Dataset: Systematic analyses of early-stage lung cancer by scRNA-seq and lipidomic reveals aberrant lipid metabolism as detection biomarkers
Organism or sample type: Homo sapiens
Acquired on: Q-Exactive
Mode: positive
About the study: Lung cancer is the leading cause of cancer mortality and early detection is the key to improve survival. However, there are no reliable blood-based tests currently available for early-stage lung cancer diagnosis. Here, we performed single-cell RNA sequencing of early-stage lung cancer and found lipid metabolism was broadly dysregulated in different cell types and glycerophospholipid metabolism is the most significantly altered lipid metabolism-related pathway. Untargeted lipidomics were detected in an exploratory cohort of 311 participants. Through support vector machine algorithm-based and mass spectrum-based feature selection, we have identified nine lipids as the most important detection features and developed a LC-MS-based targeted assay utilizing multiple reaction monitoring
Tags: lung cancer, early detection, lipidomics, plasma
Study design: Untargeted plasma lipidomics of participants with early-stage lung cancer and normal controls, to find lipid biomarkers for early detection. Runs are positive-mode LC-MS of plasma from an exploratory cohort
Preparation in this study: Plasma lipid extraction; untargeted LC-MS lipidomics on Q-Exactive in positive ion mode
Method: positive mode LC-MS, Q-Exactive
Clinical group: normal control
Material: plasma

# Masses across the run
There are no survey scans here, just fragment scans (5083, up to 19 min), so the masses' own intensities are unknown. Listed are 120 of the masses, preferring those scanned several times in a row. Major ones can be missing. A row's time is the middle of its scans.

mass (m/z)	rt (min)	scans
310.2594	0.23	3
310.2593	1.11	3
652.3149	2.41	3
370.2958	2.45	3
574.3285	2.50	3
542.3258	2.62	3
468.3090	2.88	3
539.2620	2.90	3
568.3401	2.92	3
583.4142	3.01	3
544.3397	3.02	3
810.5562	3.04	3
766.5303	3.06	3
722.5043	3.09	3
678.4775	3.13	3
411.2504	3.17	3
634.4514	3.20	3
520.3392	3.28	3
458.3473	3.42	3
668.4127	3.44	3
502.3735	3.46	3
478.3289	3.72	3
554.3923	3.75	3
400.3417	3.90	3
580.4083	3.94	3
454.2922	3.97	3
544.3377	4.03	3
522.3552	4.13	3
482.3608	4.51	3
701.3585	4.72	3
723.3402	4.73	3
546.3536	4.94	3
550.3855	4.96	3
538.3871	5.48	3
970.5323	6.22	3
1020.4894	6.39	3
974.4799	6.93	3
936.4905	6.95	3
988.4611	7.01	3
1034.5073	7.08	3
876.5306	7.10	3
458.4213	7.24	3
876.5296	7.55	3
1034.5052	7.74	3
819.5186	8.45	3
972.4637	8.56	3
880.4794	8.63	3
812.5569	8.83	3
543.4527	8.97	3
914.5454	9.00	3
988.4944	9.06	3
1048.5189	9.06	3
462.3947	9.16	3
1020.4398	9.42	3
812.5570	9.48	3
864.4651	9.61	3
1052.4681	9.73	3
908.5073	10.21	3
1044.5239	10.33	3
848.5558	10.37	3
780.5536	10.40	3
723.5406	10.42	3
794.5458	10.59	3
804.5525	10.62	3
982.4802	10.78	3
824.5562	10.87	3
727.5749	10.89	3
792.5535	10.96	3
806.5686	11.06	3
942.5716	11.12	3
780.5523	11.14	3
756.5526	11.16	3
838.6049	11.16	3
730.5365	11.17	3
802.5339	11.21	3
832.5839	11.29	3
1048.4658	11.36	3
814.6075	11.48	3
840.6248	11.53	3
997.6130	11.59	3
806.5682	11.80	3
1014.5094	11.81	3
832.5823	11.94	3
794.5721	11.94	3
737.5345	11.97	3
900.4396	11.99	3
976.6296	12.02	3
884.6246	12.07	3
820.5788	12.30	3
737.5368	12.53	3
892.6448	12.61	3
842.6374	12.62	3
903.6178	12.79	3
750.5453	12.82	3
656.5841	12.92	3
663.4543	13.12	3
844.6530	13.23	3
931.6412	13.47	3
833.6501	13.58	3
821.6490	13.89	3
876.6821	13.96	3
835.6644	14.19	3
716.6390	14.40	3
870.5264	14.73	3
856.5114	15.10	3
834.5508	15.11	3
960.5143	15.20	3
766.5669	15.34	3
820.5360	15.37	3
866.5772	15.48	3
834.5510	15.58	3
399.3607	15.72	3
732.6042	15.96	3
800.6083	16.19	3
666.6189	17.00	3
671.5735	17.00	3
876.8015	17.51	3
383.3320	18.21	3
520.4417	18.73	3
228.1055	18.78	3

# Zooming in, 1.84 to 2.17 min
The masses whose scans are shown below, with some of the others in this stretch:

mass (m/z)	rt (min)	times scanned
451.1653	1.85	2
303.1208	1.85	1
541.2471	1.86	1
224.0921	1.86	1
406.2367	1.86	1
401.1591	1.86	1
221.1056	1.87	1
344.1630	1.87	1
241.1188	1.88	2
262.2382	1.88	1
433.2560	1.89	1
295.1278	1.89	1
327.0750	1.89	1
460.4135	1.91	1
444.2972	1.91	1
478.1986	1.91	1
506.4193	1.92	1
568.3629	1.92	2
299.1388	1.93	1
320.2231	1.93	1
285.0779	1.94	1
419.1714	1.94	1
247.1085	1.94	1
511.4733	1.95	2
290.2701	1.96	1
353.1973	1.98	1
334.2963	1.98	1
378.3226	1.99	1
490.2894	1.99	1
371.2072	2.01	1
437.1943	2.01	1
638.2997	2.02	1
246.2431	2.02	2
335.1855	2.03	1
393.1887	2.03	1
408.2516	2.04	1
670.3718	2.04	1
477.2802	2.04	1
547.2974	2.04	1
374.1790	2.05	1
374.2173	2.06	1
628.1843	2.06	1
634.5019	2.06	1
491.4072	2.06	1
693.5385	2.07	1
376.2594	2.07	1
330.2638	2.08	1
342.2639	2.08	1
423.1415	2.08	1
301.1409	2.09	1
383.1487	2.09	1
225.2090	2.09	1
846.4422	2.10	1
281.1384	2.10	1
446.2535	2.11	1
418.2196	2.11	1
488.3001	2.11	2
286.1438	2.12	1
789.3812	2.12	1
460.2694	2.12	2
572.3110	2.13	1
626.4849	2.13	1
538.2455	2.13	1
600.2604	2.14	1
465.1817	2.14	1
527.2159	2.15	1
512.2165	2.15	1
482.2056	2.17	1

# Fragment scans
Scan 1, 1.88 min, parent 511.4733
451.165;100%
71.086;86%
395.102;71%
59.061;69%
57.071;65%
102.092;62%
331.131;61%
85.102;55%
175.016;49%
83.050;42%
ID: Best ion formula, uncertain: C32H63O4+. Some main peaks are unassigned, so the spectrum may be mixed.

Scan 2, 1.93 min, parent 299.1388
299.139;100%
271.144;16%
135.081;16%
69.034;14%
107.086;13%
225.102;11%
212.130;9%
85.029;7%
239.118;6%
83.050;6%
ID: Best ion formula, uncertain: C17H19N2O3+. This scan alone may not settle the call. Confidence 0.60.
Peak formulas, by exact mass:
- m/z 69.034 C4H5O+
- m/z 83.050 C5H7O+
- m/z 85.029 C4H5O2+
- m/z 107.086 C8H11+
- m/z 135.081 C9H11O+
- m/z 225.102 C14H13N2O+ (loss of C3H6O2)
- m/z 239.118 C15H15N2O+ (loss of C2H4O2)
- m/z 271.144 C16H19N2O2+ (loss of CO)
- m/z 299.139 C17H19N2O3+ (precursor)

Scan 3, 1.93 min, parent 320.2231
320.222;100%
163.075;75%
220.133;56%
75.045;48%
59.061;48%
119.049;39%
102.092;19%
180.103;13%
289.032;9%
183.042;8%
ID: Ion C19H30NO3+, likely [M+H]+ of C19H29NO3; structure open. Confidence 0.74.
Peak formulas, by exact mass:
- m/z 75.045 C3H7O2+
- m/z 102.092 C5H12NO+
- m/z 119.049 C8H7O+
- m/z 163.075 C10H11O2+
- m/z 180.103 C10H14NO2+
- m/z 220.133 C13H18NO2+
- m/z 320.222 C19H30NO3+ (precursor)

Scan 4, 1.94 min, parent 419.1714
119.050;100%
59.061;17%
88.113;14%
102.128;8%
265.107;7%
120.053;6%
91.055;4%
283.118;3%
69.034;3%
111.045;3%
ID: Ranked ion formulas (unconfirmed): C20H24FN4O5+ 0.65; C23H23N4O4+ 0.31. If right, neutral C20H23FN4O5, [M+H]+. If C20H24FN4O5+: assigned product ions: 119.050 C8H7O+, 102.128 C6H16N+, 88.113 C5H14N+, 59.061 C2H7N2+.

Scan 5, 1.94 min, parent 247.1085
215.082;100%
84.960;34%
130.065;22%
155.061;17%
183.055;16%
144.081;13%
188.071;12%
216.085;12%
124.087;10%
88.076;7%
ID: Ion C13H15N2O3+, likely [M+H]+ of C13H14N2O3; structure open. Confidence 0.73.
Peak formulas, by exact mass:
- m/z 88.076 C4H10NO+
- m/z 130.065 C9H8N+
- m/z 144.081 C10H10N+
- m/z 155.061 C10H7N2+ (loss of C3H8O3)
- m/z 183.055 C11H7N2O+
- m/z 188.071 C11H10NO2+ (loss of C2H5NO)
- m/z 215.082 C12H11N2O2+ (loss of CH4O)

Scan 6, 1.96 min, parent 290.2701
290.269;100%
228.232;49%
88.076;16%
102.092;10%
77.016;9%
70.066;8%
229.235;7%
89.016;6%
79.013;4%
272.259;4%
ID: [M+H]+ of C16H35NO3; a weak lead is 2-[decyl-[2-(2-hydroxyethoxy)ethyl]amino]ethanol, CCCCCCCCCCN(CCO)CCOCCO or something close to it. Confidence 0.64. Likely class: Organonitrogen compounds.
Peak formulas, by exact mass:
- m/z 70.066 C4H8N+
- m/z 88.076 C4H10NO+
- m/z 102.092 C5H12NO+
- m/z 228.232 C14H30NO+ (loss of C2H6O2)
- m/z 272.259 C16H34NO2+ (loss of H2O)
- m/z 290.269 C16H36NO3+ (precursor)

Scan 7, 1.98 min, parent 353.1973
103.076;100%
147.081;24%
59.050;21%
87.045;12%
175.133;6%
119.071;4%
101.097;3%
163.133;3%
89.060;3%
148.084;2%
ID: Ranked ion formulas (unconfirmed): C20H25N4O2+ 0.53; C19H29O6+ 0.40. If right, neutral C20H24N4O2, [M+H]+. If C20H25N4O2+: assigned product ions: 147.081 C10H11O+, 103.076 C5H11O2+, 87.045 C4H7O2+, 59.050 C3H7O+.

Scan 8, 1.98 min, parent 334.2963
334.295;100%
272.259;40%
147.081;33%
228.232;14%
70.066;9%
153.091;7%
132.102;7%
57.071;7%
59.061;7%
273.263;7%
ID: Best ion formula, uncertain: C18H40NO4+. Confidence 0.71.
Peak formulas, by exact mass:
- m/z 57.071 C4H9+
- m/z 70.066 C4H8N+
- m/z 132.102 C6H14NO2+
- m/z 153.091 C9H13O2+
- m/z 228.232 C14H30NO+
- m/z 272.259 C16H34NO2+ (loss of C2H6O2)
- m/z 334.295 C18H40NO4+ (precursor)
Possible structures (probability):
- CCCCCCCCCC[N+](CCO)(CCO)CCOCCO as [M]+ (in silico), p=12%
- 2-[2-[decyl-[2-(2-hydroxyethoxy)ethyl]amino]ethoxy]ethanol, CCCCCCCCCCN(CCOCCO)CCOCCO as [M+H]+, p=7%
- none of these, p=81%

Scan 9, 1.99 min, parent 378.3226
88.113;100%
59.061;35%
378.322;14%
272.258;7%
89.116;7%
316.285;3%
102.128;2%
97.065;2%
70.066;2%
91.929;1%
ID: [M+H]+ of C20H43NO5; a weak lead is CCCCCCCCCCN(CCOCCO)CCOCCOCCO or something close to it. This scan alone may not settle the call. Confidence 0.59.
Peak formulas, by exact mass:
- m/z 88.113 C5H14N+
- m/z 272.258 C16H34NO2+
- m/z 378.322 C20H44NO5+ (precursor)

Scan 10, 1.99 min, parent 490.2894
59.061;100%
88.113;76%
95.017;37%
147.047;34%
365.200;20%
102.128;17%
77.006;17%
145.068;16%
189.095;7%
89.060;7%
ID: By mass alone: 102.128 C6H16N+, 89.060 C4H9O2+, 88.113 C5H14N+, 59.061 C2H7N2+.

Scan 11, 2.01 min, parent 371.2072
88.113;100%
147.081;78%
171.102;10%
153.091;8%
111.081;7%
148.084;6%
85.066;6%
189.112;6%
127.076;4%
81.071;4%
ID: Ranked ion formulas (unconfirmed): C20H27N4O3+ 0.58; C18H32N2O4P+ 0.19. If right, neutral C20H26N4O3, [M+H]+. If C20H27N4O3+: fragments: 171.102 C9H15O3+, 153.091 C9H13O2+, 147.081 C10H11O+, 127.076 C7H11O2+, 111.081 C7H11O+, 88.113 C5H14N+, 85.066 C5H9O+.

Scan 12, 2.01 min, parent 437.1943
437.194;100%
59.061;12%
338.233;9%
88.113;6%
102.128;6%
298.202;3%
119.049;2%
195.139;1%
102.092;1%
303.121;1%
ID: By mass alone: 102.128 C6H16N+, 88.113 C5H14N+, 59.061 C2H7N2+.

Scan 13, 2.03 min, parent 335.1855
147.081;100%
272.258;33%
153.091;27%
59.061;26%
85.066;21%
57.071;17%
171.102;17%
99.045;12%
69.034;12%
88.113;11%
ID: By mass alone: 88.113 C5H14N+, 59.061 C2H7N2+, 57.071 C4H9+.

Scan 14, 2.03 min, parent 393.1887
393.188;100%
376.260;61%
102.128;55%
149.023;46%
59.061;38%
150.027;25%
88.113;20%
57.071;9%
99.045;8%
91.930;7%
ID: By mass alone: 102.128 C6H16N+, 88.113 C5H14N+, 59.061 C2H7N2+, 57.071 C4H9+.

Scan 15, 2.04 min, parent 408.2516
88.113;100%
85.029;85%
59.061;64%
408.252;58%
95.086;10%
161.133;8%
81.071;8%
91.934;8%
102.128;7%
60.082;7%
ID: By mass alone: 161.133 C12H17+, 102.128 C6H16N+, 95.086 C7H11+, 88.113 C5H14N+, 85.029 C4H5O2+, 81.071 C6H9+, 60.082 C3H10N+, 59.061 C2H7N2+.

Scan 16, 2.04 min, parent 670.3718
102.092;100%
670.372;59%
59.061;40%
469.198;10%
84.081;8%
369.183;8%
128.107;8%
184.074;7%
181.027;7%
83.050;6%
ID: By mass alone: 84.081 C5H10N+, 59.061 C2H7N2+.

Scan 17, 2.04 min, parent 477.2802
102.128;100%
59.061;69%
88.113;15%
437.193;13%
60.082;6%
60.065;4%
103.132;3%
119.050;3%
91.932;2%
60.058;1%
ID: Ranked ion formulas (unconfirmed): C22H41N2O9+ 0.11. By mass alone: 102.128 C6H16N+, 88.113 C5H14N+, 60.082 C3H10N+, 59.061 C2H7N2+.

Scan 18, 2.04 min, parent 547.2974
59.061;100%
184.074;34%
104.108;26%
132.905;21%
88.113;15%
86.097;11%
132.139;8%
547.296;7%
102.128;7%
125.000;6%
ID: Ranked ion formulas (unconfirmed): C27H44N2NaO8+ 0.15. By mass alone: 132.139 C7H18NO+, 104.108 C5H14NO+, 102.128 C6H16N+, 88.113 C5H14N+, 86.097 C5H12N+, 59.061 C2H7N2+.

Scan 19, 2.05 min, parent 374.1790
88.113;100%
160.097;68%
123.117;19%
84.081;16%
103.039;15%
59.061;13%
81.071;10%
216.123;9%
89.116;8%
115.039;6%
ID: Ranked ion formulas (unconfirmed): C17H28NO8+ 0.16. By mass alone: 123.117 C9H15+, 103.039 C4H7O3+, 88.113 C5H14N+, 84.081 C5H10N+, 81.071 C6H9+, 59.061 C2H7N2+.

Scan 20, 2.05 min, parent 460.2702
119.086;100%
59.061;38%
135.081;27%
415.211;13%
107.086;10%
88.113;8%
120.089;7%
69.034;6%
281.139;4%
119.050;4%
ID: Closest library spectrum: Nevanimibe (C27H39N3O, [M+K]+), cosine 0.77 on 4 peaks; too weak to name it. By mass alone: 119.086 C9H11+, 107.086 C8H11+, 88.113 C5H14N+, 59.061 C2H7N2+.

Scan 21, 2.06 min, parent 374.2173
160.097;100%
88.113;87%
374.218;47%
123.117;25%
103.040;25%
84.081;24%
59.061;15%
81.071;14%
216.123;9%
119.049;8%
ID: Ranked ion formulas (unconfirmed): C18H32NO7+ 0.63. If C18H32NO7+: peaks explained: 216.123 C10H18NO4+, 160.097 C7H14NO3+, 123.117 C9H15+, 119.049 C8H7O+, 103.040 C4H7O3+, 81.071 C6H9+.

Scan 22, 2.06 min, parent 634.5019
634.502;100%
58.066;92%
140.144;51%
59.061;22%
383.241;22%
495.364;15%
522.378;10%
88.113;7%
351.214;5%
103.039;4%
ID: By mass alone: 140.144 C9H18N+, 88.113 C5H14N+, 59.061 C2H7N2+, 58.066 C3H8N+.

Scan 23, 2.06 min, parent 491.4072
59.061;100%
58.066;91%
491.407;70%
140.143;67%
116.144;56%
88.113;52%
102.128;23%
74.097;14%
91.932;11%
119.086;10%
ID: Ranked ion formulas (unconfirmed): C26H55N2O6+ 0.21. By mass alone: 140.143 C9H18N+, 119.086 C9H11+, 116.144 C7H18N+, 102.128 C6H16N+, 88.113 C5H14N+, 74.097 C4H12N+, 59.061 C2H7N2+, 58.066 C3H8N+.

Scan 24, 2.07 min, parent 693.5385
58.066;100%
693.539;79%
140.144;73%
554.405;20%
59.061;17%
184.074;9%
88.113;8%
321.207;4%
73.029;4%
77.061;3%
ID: By mass alone: 140.144 C9H18N+, 88.113 C5H14N+, 59.061 C2H7N2+, 58.066 C3H8N+.

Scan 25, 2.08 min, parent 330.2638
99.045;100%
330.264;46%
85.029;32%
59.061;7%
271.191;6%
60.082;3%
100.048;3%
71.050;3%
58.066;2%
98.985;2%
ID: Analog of CAR 10:0; mass difference +14.0157, +CH2. 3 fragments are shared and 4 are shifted. So [M+H]+ of C18H35NO4. The scaffold is a hypothesis.
Peak formulas, by exact mass:
- m/z 58.066 C3H8N+
- m/z 60.082 C3H10N+
- m/z 71.050 C4H7O+
- m/z 85.029 C4H5O2+
- m/z 99.045 C5H7O2+
- m/z 330.264 C18H36NO4+ (precursor)

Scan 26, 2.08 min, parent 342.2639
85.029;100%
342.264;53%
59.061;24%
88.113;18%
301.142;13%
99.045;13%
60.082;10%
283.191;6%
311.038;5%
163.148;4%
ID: Level 3: CAR 12:1 | C19H35NO4 | [M+H]+.
Peak formulas, by exact mass:
- m/z 60.082 C3H10N+
- m/z 85.029 C4H5O2+
- m/z 88.113 C5H14N+
- m/z 99.045 C5H7O2+
- m/z 283.191 C16H27O4+ (loss of C3H9N)
- m/z 342.264 C19H36NO4+ (precursor)

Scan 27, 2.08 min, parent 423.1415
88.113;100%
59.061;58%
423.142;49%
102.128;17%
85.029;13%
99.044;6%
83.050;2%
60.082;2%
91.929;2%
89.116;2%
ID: Ion formula C22H24NaO7+; adduct and structure open. Another ion of the same compound would help confirm this. Some main peaks are unassigned, so the spectrum may be mixed.

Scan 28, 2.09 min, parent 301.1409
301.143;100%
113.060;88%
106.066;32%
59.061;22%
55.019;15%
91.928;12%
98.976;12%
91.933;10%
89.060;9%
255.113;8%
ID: Ranked ion formulas (unconfirmed): C14H17N6O2+ 0.19. By mass alone: 106.066 C7H8N+, 89.060 C4H9O2+, 59.061 C2H7N2+, 55.019 C3H3O+.

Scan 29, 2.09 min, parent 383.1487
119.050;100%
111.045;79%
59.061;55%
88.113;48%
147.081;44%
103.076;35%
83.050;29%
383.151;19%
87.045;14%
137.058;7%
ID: [M+H]+ of C22H22O6; a weak lead is Cc1ccc(C(=O)OC2COC3C(OC(=O)c4ccc(C)cc4)COC23)cc1 or something close to it. Confidence 0.51.
Peak formulas, by exact mass:
- m/z 83.050 C5H7O+
- m/z 87.045 C4H7O2+
- m/z 103.076 C5H11O2+
- m/z 111.045 C6H7O2+
- m/z 119.050 C8H7O+
- m/z 147.081 C10H11O+
- m/z 383.151 C22H23O6+ (precursor)
Possible structures for C22H22O6 [M+H]+ (probability):
- Cc1ccc(C(=O)OC2COC3C(OC(=O)c4ccc(C)cc4)COC23)cc1, p=32%
- Cc1ccccc1C(=O)OC1COC2C(OC(=O)c3ccccc3C)COC12, p=10%
- Cc1ccc(C(=O)OCC2OC3OC3(C)C2OC(=O)c2ccc(C)cc2)cc1, p=4%
- none of these, p=54%

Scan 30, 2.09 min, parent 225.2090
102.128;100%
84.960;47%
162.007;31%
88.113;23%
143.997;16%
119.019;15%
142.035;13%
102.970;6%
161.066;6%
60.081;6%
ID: By mass alone: 102.128 C6H16N+, 88.113 C5H14N+, 60.081 C3H10N+.

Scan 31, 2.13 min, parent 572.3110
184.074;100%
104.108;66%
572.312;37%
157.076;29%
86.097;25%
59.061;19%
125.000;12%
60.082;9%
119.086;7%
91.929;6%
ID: By mass alone: 119.086 C9H11+, 104.108 C5H14NO+, 86.097 C5H12N+, 60.082 C3H10N+, 59.061 C2H7N2+.

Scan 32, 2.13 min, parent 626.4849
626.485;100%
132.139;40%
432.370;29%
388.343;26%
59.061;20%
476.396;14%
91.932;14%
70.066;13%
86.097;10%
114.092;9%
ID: By mass alone: 132.139 C7H18NO+, 86.097 C5H12N+, 70.066 C4H8N+, 59.061 C2H7N2+.

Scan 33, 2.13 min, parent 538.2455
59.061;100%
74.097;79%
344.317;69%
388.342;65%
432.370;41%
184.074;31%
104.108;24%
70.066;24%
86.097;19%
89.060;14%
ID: By mass alone: 104.108 C5H14NO+, 89.060 C4H9O2+, 86.097 C5H12N+, 74.097 C4H12N+, 70.066 C4H8N+, 59.061 C2H7N2+.

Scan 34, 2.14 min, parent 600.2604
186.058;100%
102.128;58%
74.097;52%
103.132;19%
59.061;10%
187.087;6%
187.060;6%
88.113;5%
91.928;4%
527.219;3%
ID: By mass alone: 102.128 C6H16N+, 88.113 C5H14N+, 74.097 C4H12N+, 59.061 C2H7N2+.

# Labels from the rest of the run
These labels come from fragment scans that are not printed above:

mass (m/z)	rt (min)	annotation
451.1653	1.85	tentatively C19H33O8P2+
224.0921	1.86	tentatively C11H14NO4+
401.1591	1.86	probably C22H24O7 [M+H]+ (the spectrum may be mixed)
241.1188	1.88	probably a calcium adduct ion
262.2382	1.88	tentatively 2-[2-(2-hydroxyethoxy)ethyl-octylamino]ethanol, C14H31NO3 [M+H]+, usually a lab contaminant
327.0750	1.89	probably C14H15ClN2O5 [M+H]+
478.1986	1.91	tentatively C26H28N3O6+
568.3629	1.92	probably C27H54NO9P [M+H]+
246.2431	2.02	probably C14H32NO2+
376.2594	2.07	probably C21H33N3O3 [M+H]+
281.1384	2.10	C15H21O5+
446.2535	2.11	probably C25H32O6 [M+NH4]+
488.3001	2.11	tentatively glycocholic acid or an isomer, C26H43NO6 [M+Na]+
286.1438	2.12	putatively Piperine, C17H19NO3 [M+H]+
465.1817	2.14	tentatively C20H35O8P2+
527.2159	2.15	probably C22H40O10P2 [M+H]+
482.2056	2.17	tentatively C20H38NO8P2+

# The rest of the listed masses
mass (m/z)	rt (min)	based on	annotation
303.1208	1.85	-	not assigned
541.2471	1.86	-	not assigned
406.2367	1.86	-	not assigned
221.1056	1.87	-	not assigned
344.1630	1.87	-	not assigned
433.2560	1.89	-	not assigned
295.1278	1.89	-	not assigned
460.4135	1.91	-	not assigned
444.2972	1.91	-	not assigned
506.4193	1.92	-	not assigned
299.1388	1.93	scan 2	tentatively C17H19N2O3+
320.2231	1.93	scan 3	probably C19H29NO3 [M+H]+
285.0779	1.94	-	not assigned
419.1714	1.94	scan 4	not assigned
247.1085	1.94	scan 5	probably C13H14N2O3 [M+H]+
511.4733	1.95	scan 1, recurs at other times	tentatively C32H63O4+ (the spectrum may be mixed) (perhaps background, or a peak's tail)
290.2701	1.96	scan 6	tentatively 2-[decyl-[2-(2-hydroxyethoxy)ethyl]amino]ethanol or an isomer, C16H35NO3 [M+H]+, usually a lab contaminant
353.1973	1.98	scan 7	not assigned
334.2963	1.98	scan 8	tentatively C18H40NO4+
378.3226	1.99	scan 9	tentatively CCCCCCCCCCN(CCOCCO)CCOCCOCCO or an isomer, C20H43NO5 [M+H]+, usually a lab contaminant
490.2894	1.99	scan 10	not assigned
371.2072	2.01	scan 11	not assigned
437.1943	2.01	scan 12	not assigned
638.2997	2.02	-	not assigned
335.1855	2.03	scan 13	not assigned
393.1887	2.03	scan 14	not assigned
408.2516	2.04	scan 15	not assigned
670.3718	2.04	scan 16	not assigned
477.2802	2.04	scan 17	not assigned
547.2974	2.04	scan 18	not assigned
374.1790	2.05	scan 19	not assigned
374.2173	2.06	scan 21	not assigned
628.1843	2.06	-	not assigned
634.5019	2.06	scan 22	not assigned
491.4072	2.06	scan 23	not assigned
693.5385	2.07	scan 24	not assigned
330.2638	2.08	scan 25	probably C18H35NO4 [M+H]+
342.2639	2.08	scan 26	CAR 12:1, C19H35NO4 [M+H]+
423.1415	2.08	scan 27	probably C22H24NaO7+ (the spectrum may be mixed)
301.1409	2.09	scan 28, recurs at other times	not assigned (perhaps background, or a peak's tail)
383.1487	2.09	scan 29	tentatively Cc1ccc(C(=O)OC2COC3C(OC(=O)c4ccc(C)cc4)COC23)cc1 or an isomer, C22H22O6 [M+H]+
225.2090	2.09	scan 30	not assigned
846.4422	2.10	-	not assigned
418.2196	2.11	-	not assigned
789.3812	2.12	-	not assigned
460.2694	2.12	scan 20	not assigned
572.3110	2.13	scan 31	not assigned
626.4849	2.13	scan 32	not assigned
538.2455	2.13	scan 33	not assigned
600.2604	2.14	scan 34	not assigned
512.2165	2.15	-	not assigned